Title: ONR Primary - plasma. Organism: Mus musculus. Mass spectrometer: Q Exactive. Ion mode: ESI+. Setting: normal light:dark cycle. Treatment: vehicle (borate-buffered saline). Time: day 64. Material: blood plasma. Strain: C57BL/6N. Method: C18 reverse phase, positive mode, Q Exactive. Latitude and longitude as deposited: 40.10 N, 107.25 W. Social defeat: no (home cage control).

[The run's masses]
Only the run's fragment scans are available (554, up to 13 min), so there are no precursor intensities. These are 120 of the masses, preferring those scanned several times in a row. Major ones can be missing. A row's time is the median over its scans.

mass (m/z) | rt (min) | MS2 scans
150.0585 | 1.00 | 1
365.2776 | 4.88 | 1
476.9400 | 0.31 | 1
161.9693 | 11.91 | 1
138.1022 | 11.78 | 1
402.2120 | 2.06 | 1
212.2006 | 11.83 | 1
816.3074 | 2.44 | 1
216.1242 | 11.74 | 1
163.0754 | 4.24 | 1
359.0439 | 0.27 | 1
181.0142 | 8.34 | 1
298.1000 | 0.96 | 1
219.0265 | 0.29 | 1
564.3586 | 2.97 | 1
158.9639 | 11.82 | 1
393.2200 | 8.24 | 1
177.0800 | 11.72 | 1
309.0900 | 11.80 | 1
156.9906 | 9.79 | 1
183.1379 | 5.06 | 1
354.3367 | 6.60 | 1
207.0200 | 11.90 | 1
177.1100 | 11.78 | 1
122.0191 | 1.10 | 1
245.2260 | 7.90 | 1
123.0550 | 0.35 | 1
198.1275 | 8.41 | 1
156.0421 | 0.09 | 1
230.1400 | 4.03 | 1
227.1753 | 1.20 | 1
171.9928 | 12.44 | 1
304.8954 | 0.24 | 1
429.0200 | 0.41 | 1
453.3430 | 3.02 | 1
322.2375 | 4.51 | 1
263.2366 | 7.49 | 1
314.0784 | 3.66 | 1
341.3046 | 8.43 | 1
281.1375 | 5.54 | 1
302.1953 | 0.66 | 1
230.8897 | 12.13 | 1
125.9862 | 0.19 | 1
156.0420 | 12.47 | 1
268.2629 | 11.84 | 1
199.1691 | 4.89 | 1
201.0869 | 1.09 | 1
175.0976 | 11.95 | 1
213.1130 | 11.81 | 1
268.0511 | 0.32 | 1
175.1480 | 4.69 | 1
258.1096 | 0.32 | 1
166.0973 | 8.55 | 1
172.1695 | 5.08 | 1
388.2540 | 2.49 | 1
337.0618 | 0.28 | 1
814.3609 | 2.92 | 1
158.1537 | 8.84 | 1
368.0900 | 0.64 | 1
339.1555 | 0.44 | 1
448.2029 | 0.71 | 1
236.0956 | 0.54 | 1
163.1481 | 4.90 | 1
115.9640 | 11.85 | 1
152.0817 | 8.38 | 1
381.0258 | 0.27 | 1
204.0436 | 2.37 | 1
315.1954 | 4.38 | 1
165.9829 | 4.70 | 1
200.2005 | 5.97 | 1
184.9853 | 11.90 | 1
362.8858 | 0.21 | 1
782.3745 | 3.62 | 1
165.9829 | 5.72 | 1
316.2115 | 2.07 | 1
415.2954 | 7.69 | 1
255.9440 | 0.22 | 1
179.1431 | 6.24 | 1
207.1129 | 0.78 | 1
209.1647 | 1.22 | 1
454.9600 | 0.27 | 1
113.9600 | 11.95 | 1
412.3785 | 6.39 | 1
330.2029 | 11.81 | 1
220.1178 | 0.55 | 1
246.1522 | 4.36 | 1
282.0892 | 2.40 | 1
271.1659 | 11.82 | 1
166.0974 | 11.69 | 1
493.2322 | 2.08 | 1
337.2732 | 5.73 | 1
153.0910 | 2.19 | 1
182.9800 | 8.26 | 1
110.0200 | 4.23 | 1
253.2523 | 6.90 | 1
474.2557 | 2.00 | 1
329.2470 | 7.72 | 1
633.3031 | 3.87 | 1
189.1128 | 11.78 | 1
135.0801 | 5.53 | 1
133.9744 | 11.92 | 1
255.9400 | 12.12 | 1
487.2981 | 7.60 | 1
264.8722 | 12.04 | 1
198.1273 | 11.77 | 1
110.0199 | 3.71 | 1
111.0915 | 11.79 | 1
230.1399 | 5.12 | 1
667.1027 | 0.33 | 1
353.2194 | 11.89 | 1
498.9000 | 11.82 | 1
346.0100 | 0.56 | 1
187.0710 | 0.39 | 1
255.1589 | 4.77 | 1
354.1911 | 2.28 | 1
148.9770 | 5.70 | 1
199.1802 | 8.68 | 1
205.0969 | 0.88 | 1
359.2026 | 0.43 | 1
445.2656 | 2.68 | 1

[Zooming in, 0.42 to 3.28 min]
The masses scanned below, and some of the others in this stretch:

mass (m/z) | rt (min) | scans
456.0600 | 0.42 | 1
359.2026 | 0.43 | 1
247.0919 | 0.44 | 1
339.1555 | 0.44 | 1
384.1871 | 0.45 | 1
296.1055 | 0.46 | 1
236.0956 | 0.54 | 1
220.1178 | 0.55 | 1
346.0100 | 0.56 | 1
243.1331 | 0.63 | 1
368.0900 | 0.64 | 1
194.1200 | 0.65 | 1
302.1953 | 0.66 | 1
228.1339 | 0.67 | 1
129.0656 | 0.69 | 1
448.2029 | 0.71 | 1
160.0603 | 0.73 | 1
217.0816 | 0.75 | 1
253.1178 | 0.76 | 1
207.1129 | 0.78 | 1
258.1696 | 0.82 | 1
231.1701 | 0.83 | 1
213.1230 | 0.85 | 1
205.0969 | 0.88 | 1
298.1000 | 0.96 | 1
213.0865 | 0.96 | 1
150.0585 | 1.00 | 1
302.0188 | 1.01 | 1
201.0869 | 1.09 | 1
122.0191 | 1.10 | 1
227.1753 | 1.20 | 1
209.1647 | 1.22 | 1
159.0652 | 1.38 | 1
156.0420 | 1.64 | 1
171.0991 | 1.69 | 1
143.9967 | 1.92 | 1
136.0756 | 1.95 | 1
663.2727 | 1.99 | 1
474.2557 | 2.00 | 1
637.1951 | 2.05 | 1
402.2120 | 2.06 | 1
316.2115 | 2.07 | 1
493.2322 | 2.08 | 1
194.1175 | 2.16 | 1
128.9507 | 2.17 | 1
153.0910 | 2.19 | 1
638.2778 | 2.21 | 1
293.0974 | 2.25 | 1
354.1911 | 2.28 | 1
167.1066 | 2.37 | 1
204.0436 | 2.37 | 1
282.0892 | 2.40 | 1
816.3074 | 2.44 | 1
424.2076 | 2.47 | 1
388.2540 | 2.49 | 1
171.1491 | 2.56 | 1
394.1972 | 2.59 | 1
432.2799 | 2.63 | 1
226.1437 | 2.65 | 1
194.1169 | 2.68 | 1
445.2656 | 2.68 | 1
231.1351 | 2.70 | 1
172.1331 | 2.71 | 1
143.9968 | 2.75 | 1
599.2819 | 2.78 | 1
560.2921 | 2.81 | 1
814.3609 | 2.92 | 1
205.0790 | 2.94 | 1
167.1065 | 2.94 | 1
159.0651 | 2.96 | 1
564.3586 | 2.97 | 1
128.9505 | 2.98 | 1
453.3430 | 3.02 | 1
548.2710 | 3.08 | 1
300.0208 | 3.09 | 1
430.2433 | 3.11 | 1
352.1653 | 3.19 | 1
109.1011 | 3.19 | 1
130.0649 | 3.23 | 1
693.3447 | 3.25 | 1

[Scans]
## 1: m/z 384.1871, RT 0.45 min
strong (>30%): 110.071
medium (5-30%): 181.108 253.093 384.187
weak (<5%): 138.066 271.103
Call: Likely formula C16H25N5O6 ([M+H]+, ion C16H26N5O6+). (p = 1.00). Likely class: Polypeptides.
Fragment ions:
  110.071 = C5H8N3+
  138.066 = C6H8N3O+
  181.108 = C8H13N4O+
  253.093 = C10H13N4O4+
  271.103 = C10H15N4O5+
  384.187 = C16H26N5O6+ (precursor)
Ranked candidates for C16H25N5O6 [M+H]+:
  CC(C)CC(NC(=O)C(CC(=O)O)NC(=O)C(N)Cc1cnc[nH]1)C(=O)O 0.07
  CCC(C)C(NC(=O)C(CC(=O)O)NC(=O)C(N)Cc1cnc[nH]1)C(=O)O 0.06
  something else 0.87

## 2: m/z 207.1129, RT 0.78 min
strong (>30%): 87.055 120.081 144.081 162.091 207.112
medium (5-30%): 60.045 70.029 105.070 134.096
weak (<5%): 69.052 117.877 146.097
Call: Likely formula C11H14N2O2 ([M+H]+, ion C11H15N2O2+). (p = 0.90).
Fragment ions:
  60.045 = C2H6NO+
  70.029 = C3H4NO+
  87.055 = C3H7N2O+
  105.070 = C8H9+
  120.081 = C8H10N+ loss of C3H5NO2
  134.096 = C9H12N+ loss of C2H3NO2
  144.081 = C10H10N+ loss of CH5NO2
  146.097 = C10H12N+ loss of CH3NO2
  162.091 = C10H12NO+ loss of CH3NO
  207.112 = C11H15N2O2+ (precursor)
Ranked candidates for C11H14N2O2 [M+H]+:
  NC(=O)C1COC(c2ccccc2)CN1 (in silico) 0.14
  something else 0.86

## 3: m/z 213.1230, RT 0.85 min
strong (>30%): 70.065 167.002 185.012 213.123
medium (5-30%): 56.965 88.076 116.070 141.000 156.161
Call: Likely formula C10H16N2O3 ([M+H]+, ion C10H17N2O3+). (p = 0.89). Likely class: Carboxylic acids and derivatives.
Fragment ions:
  70.065 = C4H8N+
  88.076 = C4H10NO+
  116.070 = C5H10NO2+ loss of C5H7NO
  213.123 = C10H17N2O3+ (precursor)
Ranked candidates for C10H16N2O3 [M+H]+:
  Pro-Pro, O=C(O)C1CCCN1C(=O)C1CCCN1 0.25
  something else 0.75

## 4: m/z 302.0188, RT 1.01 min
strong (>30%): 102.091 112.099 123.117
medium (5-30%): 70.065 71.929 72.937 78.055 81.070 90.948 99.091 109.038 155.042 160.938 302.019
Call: By mass alone: 99.091 C5H11N2+, 81.070 C6H9+, 78.055 C2H8NO2+, 70.065 C4H8N+. Formula: undetermined. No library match.

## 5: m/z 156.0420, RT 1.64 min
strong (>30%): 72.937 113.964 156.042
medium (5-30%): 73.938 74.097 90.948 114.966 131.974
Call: Tentative composition C8H7NNaO+. This ion alone may not settle the call. Some main peaks are unassigned, so the spectrum may be mixed.

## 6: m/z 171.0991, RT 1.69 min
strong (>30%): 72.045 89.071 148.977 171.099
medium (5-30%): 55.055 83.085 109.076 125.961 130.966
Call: By mass alone: 109.076 C6H9N2+. Formula: undetermined. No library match.

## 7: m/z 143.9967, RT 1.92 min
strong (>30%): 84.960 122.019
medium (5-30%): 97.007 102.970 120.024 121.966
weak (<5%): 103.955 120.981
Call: Likely inorganic or metal-containing ion. This scan alone may not settle the call. (p = 0.78)

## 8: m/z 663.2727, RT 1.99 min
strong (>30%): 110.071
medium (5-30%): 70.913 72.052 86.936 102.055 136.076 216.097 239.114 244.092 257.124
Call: Tentative composition C28H39N8O11+. (p = 0.60).
Fragment ions:
  102.055 = C4H8NO2+
  110.071 = C5H8N3+
  136.076 = C8H10NO+
  216.097 = C8H14N3O4+
  239.114 = C10H15N4O3+
  244.092 = C9H14N3O5+

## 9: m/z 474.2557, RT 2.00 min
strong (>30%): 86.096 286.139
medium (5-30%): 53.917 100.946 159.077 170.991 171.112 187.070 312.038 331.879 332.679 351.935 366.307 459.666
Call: [M+H]+ of C20H35N5O8; a weak lead is CC(C)CC(N)C(=O)NC(C)C(=O)NCC(=O)NC(CC(=O)O)C(=O)NC(C(=O)O)C(C)C or something close to it. (p = 0.50). Likely class: Polypeptides. This scan alone may not settle the call.
Fragment ions:
  86.096 = C5H12N+
  159.077 = C6H11N2O3+
  171.112 = C8H15N2O2+
  187.070 = C7H11N2O4+
  286.139 = C12H20N3O5+

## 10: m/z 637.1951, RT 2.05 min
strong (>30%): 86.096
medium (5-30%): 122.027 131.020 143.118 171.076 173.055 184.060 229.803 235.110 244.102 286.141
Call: By mass alone: 171.076 C7H11N2O3+, 143.118 C7H15N2O+, 86.096 C5H12N+. Possible markers: 86.096 (leucine or isoleucine immonium). Formula candidates: C31H33N4O9S+ 0.09. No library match.

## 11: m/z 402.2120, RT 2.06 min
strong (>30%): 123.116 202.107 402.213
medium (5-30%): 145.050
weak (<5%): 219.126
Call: Likely formula C19H31NO8 ([M+H]+, ion C19H32NO8+). (p = 0.91). Likely class: Carboxylic acids and derivatives. This scan alone may not settle the call.
Fragment ions:
  123.116 = C9H15+
  145.050 = C6H9O4+
  202.107 = C9H16NO4+
  402.213 = C19H32NO8+ (precursor)
Ranked candidates for C19H31NO8 [M+H]+:
  CC1(C)CC(OC(=O)CCC(=O)O)CC(C)(C)N1CCOC(=O)CCC(=O)O (in silico) 0.20
  something else 0.80

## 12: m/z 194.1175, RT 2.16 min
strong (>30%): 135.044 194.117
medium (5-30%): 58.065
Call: Tentatively (4-carboxyphenyl)methyl-trimethylazanium, C[N+](C)(C)Cc1ccc(C(=O)O)cc1 (C11H16NO2, [M]+). (p = 0.58).
Fragment ions:
  58.065 = C3H8N+
  135.044 = C8H7O2+ loss of C3H9N
  194.117 = C11H16NO2+ (precursor)
Ranked candidates for C11H16NO2 [M]+:
  (4-carboxyphenyl)methyl-trimethylazanium, C[N+](C)(C)Cc1ccc(C(=O)O)cc1 0.58
  (3-carboxyphenyl)methyl-trimethylazanium, C[N+](C)(C)Cc1cccc(C(=O)O)c1 0.06
  something else 0.36

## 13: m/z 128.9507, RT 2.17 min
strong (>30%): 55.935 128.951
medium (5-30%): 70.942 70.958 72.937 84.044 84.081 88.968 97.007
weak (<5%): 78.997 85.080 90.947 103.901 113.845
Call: Likely inorganic or metal-containing ion. (p = 0.80)

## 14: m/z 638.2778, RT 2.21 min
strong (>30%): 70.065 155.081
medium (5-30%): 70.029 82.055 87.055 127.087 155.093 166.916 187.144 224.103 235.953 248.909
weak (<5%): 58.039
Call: Tentative composition C27H40N7O11+. (p = 0.86). Likely class: Polypeptides. This scan alone may not settle the call.
Fragment ions:
  70.029 = C3H4NO+
  70.065 = C4H8N+
  87.055 = C3H7N2O+
  127.087 = C6H11N2O+
  155.081 = C7H11N2O2+
  155.093 = C6H11N4O+
  187.144 = C9H19N2O2+
  224.103 = C10H14N3O3+

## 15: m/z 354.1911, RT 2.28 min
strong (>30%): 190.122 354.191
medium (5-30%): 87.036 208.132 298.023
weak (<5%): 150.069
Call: Formula candidates: C18H28NO6+ 0.48. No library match.

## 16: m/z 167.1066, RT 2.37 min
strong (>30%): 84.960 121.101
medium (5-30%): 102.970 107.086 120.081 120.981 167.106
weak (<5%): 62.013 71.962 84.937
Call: Precursor loses CH2O2 to 121.101, C2H4O2 to 107.086. By mass alone: 121.101 C9H13+, 120.081 C8H10N+, 107.086 C8H11+. Formula: undetermined. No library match.

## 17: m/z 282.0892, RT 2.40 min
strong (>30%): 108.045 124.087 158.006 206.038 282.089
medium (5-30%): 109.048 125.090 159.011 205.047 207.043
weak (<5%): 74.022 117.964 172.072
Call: By mass alone: 124.087 C6H10N3+, 108.045 C6H6NO+. Formula: undetermined. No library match.

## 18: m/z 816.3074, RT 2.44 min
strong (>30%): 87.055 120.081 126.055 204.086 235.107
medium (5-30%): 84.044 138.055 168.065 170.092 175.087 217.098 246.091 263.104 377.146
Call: By mass alone: 170.092 C7H12N3O2+, 168.065 C8H10NO3+, 138.055 C7H8NO2+, 126.055 C6H8NO2+, 120.081 C8H10N+, 87.055 C3H7N2O+, 84.044 C4H6NO+. Possible markers: 120.081 (phenylalanine immonium), 84.044 (glutamate or glutamine fragment). Formula: undetermined. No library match.

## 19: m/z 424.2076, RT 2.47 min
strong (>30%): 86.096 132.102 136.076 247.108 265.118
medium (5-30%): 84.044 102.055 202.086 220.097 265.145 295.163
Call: [M+H]+ of C20H29N3O7; a weak lead is Glu-Leu-Tyr, CC(C)CC(NC(=O)C(N)CCC(=O)O)C(=O)NC(Cc1ccc(O)cc1)C(=O)O or something close to it. (p = 0.52). Likely class: Polypeptides.
Fragment ions:
  84.044 = C4H6NO+
  86.096 = C5H12N+
  102.055 = C4H8NO2+
  132.102 = C6H14NO2+
  136.076 = C8H10NO+
  202.086 = C12H12NO2+
  220.097 = C12H14NO3+
  247.108 = C13H15N2O3+
  265.118 = C13H17N2O4+

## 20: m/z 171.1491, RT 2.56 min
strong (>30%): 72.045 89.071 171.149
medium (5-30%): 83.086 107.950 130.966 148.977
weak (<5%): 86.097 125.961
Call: Likely formula C9H18N2O ([M+H]+, ion C9H19N2O+). (p = 0.88).
Fragment ions:
  72.045 = C3H6NO+ loss of C6H13N
  83.086 = C6H11+ loss of C3H8N2O
  86.097 = C5H12N+ loss of C4H7NO
  89.071 = C3H9N2O+ loss of C6H10
  171.149 = C9H19N2O+ (precursor)
Ranked candidates for C9H18N2O [M+H]+:
  3-Cyclohexyl-1,1-dimethylurea, CN(C)C(=O)NC1CCCCC1 0.27
  something else 0.73

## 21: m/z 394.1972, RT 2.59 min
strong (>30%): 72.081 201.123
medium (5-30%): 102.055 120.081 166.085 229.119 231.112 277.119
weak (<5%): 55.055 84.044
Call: [M+H]+ of C19H27N3O6; a weak lead is Val-Glu-Phe, CC(C)C(N)C(=O)NC(CCC(=O)O)C(=O)NC(Cc1ccccc1)C(=O)O or something close to it. (p = 0.70). Likely class: Carboxylic acids and derivatives.
Fragment ions:
  55.055 = C4H7+
  72.081 = C4H10N+
  84.044 = C4H6NO+
  102.055 = C4H8NO2+
  120.081 = C8H10N+
  166.085 = C9H12NO2+
  201.123 = C9H17N2O3+
  229.119 = C10H17N2O4+
  231.112 = C13H15N2O2+
  277.119 = C14H17N2O4+

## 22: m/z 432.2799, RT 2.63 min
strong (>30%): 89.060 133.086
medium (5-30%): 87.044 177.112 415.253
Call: Likely Nonaethylene glycol, OCCOCCOCCOCCOCCOCCOCCOCCOCCO (C18H38O10, [M+NH4]+). (p = 0.88). Likely class: Organooxygen compounds.
Fragment ions:
  87.044 = C4H7O2+
  89.060 = C4H9O2+ (piece *CCOCCO)
  133.086 = C6H13O3+ (piece *CCOCCOCCO)
  177.112 = C8H17O4+ (piece *CCOCCOCCOCCO)
  415.253 = C18H39O10+ loss of NH3
Ranked candidates for C18H38O10 [M+NH4]+:
  Nonaethylene glycol, OCCOCCOCCOCCOCCOCCOCCOCCOCCO 0.88
  something else 0.12

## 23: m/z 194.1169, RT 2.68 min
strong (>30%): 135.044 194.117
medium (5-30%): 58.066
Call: Tentatively (4-carboxyphenyl)methyl-trimethylazanium, C[N+](C)(C)Cc1ccc(C(=O)O)cc1 (C11H16NO2, [M]+). (p = 0.58).
Fragment ions:
  58.066 = C3H8N+
  135.044 = C8H7O2+ loss of C3H9N
  194.117 = C11H16NO2+ (precursor)
Ranked candidates for C11H16NO2 [M]+:
  (4-carboxyphenyl)methyl-trimethylazanium, C[N+](C)(C)Cc1ccc(C(=O)O)cc1 0.58
  (3-carboxyphenyl)methyl-trimethylazanium, C[N+](C)(C)Cc1cccc(C(=O)O)c1 0.06
  something else 0.36

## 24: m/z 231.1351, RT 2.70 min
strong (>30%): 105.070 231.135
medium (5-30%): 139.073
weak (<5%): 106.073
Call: Tentatively 2-N-[(2-methylphenyl)methyl]-1,3,5-triazine-2,4,6-triamine, Cc1ccccc1CNc1nc(N)nc(N)n1 (C11H14N6, [M+H]+). (p = 0.51). Likely class: Benzene and substituted derivatives.
Ranked candidates for C11H14N6 [M+H]+:
  2-N-[(2-methylphenyl)methyl]-1,3,5-triazine-2,4,6-triamine, Cc1ccccc1CNc1nc(N)nc(N)n1 0.51
  2-N-[(4-methylphenyl)methyl]-1,3,5-triazine-2,4,6-triamine, Cc1ccc(CNc2nc(N)nc(N)n2)cc1 0.04
  something else 0.45

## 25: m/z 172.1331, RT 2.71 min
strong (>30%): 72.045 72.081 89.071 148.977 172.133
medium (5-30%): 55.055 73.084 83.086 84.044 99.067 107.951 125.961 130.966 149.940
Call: Tentative composition C9H18NO2+. (p = 0.87).
Fragment ions:
  55.055 = C4H7+
  72.045 = C3H6NO+
  72.081 = C4H10N+
  83.086 = C6H11+ loss of C3H7NO2
  84.044 = C4H6NO+ loss of C5H12O
  172.133 = C9H18NO2+ (precursor)

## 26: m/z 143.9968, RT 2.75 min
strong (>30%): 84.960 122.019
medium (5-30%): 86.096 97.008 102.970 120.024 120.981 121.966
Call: Likely inorganic or metal-containing ion. This scan alone may not settle the call. (p = 0.78)

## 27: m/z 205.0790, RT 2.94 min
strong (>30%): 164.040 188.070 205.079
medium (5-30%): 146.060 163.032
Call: Likely formula C11H12N2S ([M+H]+, ion C11H13N2S+). (p = 0.86).
Fragment ions:
  163.032 = C8H7N2S+ loss of C3H6
  164.040 = C8H8N2S+•
  205.079 = C11H13N2S+ (precursor)
Ranked candidates for C11H12N2S [M+H]+:
  1-methyl-2-prop-2-enylsulfanylbenzimidazole, C=CCSc1nc2ccccc2n1C 0.07
  6-methyl-2-prop-2-enylsulfanyl-1H-benzimidazole, C=CCSc1nc2ccc(C)cc2[nH]1 0.05
  6-methyl-3-prop-2-enyl-1,3-benzothiazol-2-imine, C=CCn1c(=N)sc2cc(C)ccc21 0.03
  something else 0.85

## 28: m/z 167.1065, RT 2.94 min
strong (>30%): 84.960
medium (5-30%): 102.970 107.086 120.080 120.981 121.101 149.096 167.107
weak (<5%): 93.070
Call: The ion is C10H15O2+. Some main peaks are unassigned, so the spectrum may be mixed.

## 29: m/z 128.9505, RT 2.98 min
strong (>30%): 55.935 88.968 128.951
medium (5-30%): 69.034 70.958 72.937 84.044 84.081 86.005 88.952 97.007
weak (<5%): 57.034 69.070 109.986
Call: Likely inorganic or metal-containing ion. (p = 0.80)

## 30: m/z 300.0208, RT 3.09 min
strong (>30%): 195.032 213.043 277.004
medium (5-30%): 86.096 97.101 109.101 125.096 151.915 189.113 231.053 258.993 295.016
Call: By mass alone: 97.101 C7H13+, 86.096 C5H12N+. Formula: undetermined. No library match.

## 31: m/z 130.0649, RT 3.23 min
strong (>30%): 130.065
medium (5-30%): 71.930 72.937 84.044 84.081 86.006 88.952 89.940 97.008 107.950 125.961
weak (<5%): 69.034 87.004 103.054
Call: Tentative composition C9H8N+. May be an in-source fragment.

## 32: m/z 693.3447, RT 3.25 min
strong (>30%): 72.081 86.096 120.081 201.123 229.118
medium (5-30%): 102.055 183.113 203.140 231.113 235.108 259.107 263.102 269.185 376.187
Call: By mass alone: 120.081 C8H10N+, 102.055 C4H8NO2+, 86.096 C5H12N+, 72.081 C4H10N+. Possible markers: 120.081 (phenylalanine immonium), 86.096 (leucine or isoleucine immonium). Formula: undetermined. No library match.

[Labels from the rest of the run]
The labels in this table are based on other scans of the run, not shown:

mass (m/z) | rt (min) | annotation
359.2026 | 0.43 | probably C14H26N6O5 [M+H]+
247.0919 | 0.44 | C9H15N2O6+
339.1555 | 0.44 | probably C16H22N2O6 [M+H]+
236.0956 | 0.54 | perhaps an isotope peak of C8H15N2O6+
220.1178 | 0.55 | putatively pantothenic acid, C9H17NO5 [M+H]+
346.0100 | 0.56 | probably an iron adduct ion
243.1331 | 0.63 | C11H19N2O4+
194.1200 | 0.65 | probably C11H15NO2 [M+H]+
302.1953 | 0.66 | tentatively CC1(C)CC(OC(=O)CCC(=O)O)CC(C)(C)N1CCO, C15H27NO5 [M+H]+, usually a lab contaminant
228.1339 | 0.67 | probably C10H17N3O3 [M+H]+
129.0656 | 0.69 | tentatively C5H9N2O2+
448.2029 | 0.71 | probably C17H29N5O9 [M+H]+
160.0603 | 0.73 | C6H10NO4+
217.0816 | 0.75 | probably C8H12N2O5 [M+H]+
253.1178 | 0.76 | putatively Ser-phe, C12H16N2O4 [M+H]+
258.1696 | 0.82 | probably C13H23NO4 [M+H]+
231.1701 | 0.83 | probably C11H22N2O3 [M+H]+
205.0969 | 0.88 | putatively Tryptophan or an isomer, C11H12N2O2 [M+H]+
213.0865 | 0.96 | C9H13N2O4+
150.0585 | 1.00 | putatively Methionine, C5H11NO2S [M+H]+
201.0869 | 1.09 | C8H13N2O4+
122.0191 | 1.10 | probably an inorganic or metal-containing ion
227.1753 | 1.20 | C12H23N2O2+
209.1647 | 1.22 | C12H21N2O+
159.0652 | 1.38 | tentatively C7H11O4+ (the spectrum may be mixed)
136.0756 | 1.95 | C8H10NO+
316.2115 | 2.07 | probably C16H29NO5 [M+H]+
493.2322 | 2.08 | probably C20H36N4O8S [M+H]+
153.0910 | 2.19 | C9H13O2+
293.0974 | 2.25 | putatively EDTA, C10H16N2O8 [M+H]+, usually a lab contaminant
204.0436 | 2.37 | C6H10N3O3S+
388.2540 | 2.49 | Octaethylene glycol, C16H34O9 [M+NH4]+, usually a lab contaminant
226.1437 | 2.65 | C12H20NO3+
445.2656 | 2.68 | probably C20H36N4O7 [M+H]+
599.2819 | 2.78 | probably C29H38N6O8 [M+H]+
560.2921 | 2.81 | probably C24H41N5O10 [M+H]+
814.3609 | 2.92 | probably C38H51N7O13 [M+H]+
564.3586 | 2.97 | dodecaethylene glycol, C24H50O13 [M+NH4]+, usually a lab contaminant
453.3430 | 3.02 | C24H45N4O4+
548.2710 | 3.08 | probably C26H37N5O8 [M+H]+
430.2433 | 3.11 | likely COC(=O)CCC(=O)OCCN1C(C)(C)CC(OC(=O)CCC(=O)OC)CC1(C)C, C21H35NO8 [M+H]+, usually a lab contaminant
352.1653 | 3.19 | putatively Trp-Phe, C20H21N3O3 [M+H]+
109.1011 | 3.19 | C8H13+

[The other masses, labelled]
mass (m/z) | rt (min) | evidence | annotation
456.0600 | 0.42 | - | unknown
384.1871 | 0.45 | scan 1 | probably C16H25N5O6 [M+H]+
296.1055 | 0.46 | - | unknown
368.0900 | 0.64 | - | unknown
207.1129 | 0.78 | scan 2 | probably C11H14N2O2 [M+H]+
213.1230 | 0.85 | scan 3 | probably C10H16N2O3 [M+H]+
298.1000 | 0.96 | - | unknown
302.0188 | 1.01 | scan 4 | unknown
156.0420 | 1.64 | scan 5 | tentatively C8H7NNaO+ (the spectrum may be mixed)
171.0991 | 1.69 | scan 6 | unknown
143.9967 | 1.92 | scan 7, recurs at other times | probably an inorganic or metal-containing ion (perhaps background, or a peak's tail)
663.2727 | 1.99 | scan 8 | tentatively C28H39N8O11+
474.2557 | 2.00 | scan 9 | tentatively CC(C)CC(N)C(=O)NC(C)C(=O)NCC(=O)NC(CC(=O)O)C(=O)NC(C(=O)O)C(C)C or an isomer, C20H35N5O8 [M+H]+
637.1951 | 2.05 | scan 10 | unknown
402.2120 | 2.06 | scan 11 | probably C19H31NO8 [M+H]+
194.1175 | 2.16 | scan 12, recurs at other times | tentatively (4-carboxyphenyl)methyl-trimethylazanium, C11H16NO2 [M]+, usually a lab contaminant (perhaps background, or a peak's tail)
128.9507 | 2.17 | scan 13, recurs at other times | probably an inorganic or metal-containing ion (perhaps background, or a peak's tail)
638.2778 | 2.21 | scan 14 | tentatively C27H40N7O11+
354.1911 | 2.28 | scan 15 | unknown
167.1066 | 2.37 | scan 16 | unknown
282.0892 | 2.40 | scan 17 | unknown
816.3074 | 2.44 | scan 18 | unknown
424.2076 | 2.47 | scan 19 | tentatively Glu-Leu-Tyr or an isomer, C20H29N3O7 [M+H]+
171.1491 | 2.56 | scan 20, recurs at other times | probably C9H18N2O [M+H]+ (perhaps background, or a peak's tail)
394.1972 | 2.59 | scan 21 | tentatively Val-Glu-Phe or an isomer, C19H27N3O6 [M+H]+
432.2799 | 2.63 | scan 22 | likely Nonaethylene glycol, C18H38O10 [M+NH4]+, usually a lab contaminant
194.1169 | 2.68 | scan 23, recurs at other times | tentatively (4-carboxyphenyl)methyl-trimethylazanium, C11H16NO2 [M]+, usually a lab contaminant (perhaps background, or a peak's tail)
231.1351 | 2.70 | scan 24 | tentatively 2-N-[(2-methylphenyl)methyl]-1,3,5-triazine-2,4,6-triamine, C11H14N6 [M+H]+
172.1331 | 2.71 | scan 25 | tentatively C9H18NO2+
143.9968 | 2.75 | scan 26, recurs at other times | probably an inorganic or metal-containing ion (perhaps background, or a peak's tail)
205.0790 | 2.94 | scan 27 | probably C11H12N2S [M+H]+
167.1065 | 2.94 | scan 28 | probably C10H15O2+ (the spectrum may be mixed)
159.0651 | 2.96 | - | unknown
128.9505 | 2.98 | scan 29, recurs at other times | probably an inorganic or metal-containing ion (perhaps background, or a peak's tail)
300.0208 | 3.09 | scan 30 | unknown
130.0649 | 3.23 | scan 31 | tentatively C9H8N+
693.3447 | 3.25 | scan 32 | unknown